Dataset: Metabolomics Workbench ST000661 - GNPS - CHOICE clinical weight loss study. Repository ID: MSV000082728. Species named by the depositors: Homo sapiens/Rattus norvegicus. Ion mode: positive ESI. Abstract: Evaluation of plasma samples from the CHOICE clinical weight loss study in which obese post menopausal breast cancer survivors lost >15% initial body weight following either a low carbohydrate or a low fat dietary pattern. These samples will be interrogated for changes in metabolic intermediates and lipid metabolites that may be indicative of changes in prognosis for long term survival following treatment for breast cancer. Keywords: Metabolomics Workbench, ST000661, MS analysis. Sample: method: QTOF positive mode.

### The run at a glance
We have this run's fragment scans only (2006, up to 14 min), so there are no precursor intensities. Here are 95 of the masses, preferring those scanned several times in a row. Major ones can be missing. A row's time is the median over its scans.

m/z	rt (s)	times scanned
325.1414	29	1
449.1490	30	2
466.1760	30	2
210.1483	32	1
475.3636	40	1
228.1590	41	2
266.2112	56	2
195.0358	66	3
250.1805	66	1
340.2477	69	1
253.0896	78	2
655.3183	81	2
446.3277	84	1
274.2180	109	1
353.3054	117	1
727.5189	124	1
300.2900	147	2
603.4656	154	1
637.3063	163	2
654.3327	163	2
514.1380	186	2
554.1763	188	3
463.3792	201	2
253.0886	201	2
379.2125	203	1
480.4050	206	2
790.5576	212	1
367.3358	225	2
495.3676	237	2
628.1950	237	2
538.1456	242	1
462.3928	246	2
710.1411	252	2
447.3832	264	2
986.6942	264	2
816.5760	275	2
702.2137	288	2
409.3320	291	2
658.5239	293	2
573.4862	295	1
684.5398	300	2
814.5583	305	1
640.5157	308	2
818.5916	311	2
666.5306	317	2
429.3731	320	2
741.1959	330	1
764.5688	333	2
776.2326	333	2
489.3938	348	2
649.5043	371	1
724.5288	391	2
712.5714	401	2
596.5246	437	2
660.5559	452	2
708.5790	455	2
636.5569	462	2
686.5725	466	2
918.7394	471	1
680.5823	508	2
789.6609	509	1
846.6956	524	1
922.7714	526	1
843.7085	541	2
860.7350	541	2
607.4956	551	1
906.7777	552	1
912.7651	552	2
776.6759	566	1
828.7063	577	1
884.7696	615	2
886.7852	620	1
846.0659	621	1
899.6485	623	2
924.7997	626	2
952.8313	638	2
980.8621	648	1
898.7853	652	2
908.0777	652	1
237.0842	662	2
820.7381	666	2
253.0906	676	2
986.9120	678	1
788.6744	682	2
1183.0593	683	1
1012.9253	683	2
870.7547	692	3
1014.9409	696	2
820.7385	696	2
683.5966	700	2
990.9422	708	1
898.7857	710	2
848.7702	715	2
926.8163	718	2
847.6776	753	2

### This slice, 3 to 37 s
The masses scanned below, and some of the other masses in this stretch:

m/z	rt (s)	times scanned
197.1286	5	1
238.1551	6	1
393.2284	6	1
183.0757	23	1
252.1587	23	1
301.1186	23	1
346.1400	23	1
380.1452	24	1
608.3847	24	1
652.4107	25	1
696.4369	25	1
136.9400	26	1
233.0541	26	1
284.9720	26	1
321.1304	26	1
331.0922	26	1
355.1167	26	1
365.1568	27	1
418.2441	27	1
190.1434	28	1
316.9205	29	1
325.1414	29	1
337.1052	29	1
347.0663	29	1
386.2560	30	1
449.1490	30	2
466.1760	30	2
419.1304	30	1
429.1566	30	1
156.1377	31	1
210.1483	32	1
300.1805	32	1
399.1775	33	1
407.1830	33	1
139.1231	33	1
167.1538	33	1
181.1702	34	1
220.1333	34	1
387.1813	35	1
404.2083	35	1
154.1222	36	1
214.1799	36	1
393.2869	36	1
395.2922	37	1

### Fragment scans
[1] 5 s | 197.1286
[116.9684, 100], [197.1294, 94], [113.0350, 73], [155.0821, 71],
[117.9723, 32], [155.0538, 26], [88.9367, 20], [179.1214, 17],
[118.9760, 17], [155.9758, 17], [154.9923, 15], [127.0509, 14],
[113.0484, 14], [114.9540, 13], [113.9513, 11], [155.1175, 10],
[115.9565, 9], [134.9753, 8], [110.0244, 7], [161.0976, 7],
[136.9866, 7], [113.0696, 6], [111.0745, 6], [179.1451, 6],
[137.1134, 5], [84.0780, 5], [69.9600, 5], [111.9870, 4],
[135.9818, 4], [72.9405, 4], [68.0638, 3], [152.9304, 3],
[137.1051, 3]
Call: Tentative composition C10H17N2O2+. This ion alone may not settle the call.

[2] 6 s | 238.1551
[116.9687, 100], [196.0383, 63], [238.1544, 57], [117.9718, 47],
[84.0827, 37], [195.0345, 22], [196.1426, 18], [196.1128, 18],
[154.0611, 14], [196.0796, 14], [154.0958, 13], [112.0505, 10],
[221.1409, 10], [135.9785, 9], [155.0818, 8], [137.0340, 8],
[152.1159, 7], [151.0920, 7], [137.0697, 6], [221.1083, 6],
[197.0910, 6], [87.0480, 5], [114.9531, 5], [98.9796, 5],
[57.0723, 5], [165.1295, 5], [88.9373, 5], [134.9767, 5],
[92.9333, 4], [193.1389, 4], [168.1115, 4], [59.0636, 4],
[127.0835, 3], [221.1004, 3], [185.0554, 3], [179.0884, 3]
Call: Tentative composition C12H20N3O2+. This ion alone may not settle the call. Much of the strong signal is not assigned to this ion.

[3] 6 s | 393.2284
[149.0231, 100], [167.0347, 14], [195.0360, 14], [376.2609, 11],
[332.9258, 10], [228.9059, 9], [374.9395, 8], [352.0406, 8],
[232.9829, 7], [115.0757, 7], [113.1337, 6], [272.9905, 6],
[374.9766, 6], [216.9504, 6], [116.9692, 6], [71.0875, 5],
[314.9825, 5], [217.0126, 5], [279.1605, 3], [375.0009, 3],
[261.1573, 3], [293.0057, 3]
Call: Ion formula C22H33O6+; adduct and structure open. This scan alone may not settle the call.
Peak assignments: 113.1337 C8H17+; 115.0757 C6H11O2+; 149.0231 C8H5O3+; 167.0347 C8H7O4+

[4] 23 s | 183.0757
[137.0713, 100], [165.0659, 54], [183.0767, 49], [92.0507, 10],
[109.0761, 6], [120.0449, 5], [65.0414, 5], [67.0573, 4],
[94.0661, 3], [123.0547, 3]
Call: C8H11N2O3+; most likely C8H10N2O3 as [M+H]+. No structure assigned.
Peak assignments: 92.0507 C6H6N+ loss of C2H5NO3; 109.0761 C6H9N2+ loss of C2H2O3; 120.0449 C7H6NO+ loss of CH5NO2; 137.0713 C7H9N2O+ loss of CH2O2; 165.0659 C8H9N2O2+ loss of H2O; 183.0767 C8H11N2O3+ (precursor)

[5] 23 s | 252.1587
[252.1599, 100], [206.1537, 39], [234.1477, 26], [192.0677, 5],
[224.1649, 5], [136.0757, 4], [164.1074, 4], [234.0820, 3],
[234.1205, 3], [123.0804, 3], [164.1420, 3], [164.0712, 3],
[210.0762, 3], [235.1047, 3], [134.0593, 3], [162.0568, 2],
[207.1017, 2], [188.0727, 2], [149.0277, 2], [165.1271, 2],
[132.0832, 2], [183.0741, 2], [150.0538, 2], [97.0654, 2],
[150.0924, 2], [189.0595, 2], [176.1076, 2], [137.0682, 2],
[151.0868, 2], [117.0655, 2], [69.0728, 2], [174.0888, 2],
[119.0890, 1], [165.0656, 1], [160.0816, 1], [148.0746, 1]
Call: Ion formula C14H22NO3+; adduct and structure open.
Peak assignments: 97.0654 C6H9O+; 123.0804 C8H11O+; 136.0757 C8H10NO+; 150.0924 C9H12NO+; 164.0712 C9H10NO2+ loss of C5H12O; 164.1074 C10H14NO+ loss of C4H8O2; 165.1271 C11H17O+ loss of C3H5NO2; 176.1076 C11H14NO+ loss of C3H8O2; 206.1537 C13H20NO+ loss of CH2O2; 207.1017 C12H15O3+ loss of C2H7N; 224.1649 C13H22NO2+ loss of CO; 252.1599 C14H22NO3+ (precursor)

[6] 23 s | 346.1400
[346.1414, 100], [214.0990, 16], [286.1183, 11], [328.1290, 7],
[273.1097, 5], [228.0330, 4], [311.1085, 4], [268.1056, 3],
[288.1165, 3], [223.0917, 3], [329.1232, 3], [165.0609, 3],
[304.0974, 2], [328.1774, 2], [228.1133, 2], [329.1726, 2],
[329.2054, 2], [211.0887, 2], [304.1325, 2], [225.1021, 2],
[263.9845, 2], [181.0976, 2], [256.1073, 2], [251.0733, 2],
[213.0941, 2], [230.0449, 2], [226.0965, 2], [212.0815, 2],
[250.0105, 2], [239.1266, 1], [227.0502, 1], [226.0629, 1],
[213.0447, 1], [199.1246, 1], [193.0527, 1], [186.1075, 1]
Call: Tentative composition C17H20N3O5+.
Peak assignments: 181.0976 C9H13N2O2+; 199.1246 C13H15N2+; 212.0815 C12H10N3O+; 214.0990 C12H12N3O+; 225.1021 C14H13N2O+; 226.0965 C10H14N2O4+•; 228.1133 C13H14N3O+; 230.0449 C12H8NO4+; 256.1073 C11H16N2O5+•; 268.1056 C12H16N2O5+•; 286.1183 C15H16N3O3+ loss of C2H4O2; 328.1290 C17H18N3O4+ loss of H2O; 346.1414 C17H20N3O5+ (precursor)

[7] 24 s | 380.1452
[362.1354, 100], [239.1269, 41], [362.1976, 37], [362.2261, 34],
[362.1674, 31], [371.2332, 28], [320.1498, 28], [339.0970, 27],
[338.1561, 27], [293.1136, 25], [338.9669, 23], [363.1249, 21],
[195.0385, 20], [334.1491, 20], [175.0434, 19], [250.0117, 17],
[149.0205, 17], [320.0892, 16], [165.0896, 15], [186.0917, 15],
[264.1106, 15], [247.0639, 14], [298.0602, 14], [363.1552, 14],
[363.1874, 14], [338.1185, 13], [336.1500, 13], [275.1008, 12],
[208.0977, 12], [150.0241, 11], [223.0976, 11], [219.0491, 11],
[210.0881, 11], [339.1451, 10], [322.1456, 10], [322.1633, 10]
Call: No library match. No formula scored well. Losses from the precursor: H2O to 362.1354, C2H8NO4P to 239.1269.

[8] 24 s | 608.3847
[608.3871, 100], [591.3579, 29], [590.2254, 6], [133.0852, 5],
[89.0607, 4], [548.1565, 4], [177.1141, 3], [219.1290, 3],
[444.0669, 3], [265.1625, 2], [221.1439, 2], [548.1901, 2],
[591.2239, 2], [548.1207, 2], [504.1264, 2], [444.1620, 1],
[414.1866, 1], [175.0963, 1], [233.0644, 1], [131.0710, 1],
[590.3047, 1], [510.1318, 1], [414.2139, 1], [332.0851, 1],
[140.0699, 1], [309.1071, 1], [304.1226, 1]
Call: Likely HO-PEG13-OH, OCCOCCOCCOCCOCCOCCOCCOCCOCCOCCOCCOCCOCCO (C26H54O14, [M+NH4]+).
Ranked candidates for C26H54O14 [M+NH4]+: HO-PEG13-OH, OCCOCCOCCOCCOCCOCCOCCOCCOCCOCCOCCOCCOCCO: 0.81; not listed: 0.19
Peak assignments: 89.0607 C4H9O2+ (*CCOCCO); 131.0710 C6H11O3+; 175.0963 C8H15O4+; 591.3579 C26H55O14+ loss of NH3; 608.3871 C26H58NO14+ (precursor)

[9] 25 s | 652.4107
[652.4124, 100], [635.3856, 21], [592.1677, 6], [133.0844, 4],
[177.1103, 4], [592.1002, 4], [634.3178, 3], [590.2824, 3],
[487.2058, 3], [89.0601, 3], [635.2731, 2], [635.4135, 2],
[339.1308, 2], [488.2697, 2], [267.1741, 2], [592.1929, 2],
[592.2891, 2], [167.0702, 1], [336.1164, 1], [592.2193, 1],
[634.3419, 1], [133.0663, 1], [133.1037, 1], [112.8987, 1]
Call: Ion formula C28H62NO15+; adduct and structure open. This scan alone may not settle the call.

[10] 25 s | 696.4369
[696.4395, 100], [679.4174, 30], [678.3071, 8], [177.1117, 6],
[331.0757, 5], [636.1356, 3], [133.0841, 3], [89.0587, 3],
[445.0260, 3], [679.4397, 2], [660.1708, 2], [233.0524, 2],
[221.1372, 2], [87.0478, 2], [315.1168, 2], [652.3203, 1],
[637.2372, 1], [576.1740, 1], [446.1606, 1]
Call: Ion formula C30H66NO16+; adduct and structure open. This scan alone may not settle the call.

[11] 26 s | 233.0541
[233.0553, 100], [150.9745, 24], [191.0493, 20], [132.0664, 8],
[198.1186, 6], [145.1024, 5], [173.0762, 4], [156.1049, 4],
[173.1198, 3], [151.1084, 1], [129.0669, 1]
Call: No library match. No formula scored well.

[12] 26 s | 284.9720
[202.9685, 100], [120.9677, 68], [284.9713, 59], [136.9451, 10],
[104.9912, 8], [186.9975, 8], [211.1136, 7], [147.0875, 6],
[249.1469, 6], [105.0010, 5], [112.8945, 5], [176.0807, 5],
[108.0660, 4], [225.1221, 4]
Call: Likely inorganic or metal-containing ion.

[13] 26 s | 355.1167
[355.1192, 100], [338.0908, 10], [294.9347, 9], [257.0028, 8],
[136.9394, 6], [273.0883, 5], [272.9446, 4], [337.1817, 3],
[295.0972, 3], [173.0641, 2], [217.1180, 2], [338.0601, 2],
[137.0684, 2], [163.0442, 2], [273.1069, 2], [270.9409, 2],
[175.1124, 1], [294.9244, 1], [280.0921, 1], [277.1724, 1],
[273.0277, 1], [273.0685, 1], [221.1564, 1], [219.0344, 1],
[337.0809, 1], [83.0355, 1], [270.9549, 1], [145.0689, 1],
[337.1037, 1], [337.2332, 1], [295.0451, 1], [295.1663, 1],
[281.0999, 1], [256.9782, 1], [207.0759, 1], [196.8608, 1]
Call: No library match. No formula scored well. Losses from the precursor: NH3 to 338.0908, C2H4O2 to 295.0972.

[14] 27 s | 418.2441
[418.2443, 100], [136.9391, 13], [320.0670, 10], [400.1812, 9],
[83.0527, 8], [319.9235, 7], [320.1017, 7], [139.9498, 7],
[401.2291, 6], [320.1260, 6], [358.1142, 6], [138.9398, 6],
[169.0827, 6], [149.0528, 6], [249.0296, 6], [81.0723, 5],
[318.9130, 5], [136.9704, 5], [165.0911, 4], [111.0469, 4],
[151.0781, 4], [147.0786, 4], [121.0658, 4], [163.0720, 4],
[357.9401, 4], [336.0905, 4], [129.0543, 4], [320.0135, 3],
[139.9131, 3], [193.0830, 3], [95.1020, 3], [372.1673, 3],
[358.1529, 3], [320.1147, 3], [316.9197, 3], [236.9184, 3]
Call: Tentative composition C20H36NO8+. The call may need more than this one scan.

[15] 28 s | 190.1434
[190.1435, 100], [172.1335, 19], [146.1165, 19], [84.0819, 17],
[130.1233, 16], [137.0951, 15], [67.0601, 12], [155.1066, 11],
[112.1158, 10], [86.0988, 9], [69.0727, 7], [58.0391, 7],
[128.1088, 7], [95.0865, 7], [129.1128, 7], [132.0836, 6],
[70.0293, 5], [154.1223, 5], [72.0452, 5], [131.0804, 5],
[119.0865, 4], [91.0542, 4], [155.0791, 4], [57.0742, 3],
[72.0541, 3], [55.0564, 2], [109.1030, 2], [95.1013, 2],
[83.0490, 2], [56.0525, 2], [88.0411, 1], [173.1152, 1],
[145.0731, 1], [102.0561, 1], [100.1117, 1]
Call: Ion formula C9H20NO3+; adduct and structure open.

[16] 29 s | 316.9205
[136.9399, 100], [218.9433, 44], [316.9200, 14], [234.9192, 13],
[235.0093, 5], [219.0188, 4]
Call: Reads as salt cluster ion (C4H9O8PNaK2+).

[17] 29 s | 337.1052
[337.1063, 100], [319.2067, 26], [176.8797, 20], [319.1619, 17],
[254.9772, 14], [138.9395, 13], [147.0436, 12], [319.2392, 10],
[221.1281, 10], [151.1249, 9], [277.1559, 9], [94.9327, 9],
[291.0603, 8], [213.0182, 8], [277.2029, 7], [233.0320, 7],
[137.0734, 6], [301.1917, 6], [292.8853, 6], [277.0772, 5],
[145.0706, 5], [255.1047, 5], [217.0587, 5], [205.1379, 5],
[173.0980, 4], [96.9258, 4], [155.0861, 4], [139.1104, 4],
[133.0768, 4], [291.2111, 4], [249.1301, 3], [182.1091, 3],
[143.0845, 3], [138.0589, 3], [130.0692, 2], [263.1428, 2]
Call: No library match. No formula scored well. Fragments with one fitting formula: 155.0861 C12H11+, 133.0768 C8H9N2+.

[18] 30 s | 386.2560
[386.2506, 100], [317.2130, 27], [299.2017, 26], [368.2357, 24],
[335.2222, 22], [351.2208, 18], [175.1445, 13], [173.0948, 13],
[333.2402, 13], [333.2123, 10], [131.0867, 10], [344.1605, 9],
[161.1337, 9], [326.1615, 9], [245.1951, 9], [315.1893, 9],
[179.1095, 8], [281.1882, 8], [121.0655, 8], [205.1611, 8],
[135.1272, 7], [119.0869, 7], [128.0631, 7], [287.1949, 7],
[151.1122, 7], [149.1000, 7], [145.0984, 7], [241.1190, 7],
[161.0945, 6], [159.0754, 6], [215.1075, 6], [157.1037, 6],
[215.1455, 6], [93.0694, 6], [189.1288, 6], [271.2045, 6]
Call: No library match. No formula scored well. Losses from the precursor: H2O + NH3 to 351.2208. Fragments with one fitting formula: 161.1337 C12H17+, 131.0867 C10H11+, 121.0655 C8H9O+, 93.0694 C7H9+.

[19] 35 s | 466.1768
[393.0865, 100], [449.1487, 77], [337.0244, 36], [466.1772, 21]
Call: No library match. Formula candidates: C28H24N3O4+, score 0.76. The first would be C28H23N3O4 as [M+H]+. Under C28H24N3O4+: peaks explained: 449.1487 C28H21N2O4+, 393.0865 C24H13N2O4+.

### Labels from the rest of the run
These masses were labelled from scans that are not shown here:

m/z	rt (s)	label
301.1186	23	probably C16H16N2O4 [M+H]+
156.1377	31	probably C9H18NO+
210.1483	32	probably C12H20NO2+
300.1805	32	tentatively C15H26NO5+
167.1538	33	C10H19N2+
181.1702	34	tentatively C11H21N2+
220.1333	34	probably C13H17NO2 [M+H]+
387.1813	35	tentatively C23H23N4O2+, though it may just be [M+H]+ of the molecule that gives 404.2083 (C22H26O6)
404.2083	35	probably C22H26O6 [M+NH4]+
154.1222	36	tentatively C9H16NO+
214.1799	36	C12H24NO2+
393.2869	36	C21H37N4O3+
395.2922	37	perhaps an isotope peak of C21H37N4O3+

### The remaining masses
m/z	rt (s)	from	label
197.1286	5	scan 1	tentatively C10H17N2O2+
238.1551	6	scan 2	tentatively C12H20N3O2+ (the spectrum may be mixed)
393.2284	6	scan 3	probably C22H33O6+
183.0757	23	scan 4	probably C8H10N2O3 [M+H]+
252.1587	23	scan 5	C14H22NO3+
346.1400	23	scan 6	tentatively C17H20N3O5+
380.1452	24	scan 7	no label
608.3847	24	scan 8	likely HO-PEG13-OH, C26H54O14 [M+NH4]+, usually a lab contaminant
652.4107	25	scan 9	probably C28H62NO15+
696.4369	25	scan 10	probably C30H66NO16+
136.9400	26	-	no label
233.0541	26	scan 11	no label
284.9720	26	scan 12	probably an inorganic or metal-containing ion
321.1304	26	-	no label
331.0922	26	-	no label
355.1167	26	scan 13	no label
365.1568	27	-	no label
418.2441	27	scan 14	tentatively C20H36NO8+
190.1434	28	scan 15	probably C9H20NO3+
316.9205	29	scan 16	probably a salt cluster ion
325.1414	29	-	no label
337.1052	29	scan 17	no label
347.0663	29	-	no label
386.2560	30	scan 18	no label
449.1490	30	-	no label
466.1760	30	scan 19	no label
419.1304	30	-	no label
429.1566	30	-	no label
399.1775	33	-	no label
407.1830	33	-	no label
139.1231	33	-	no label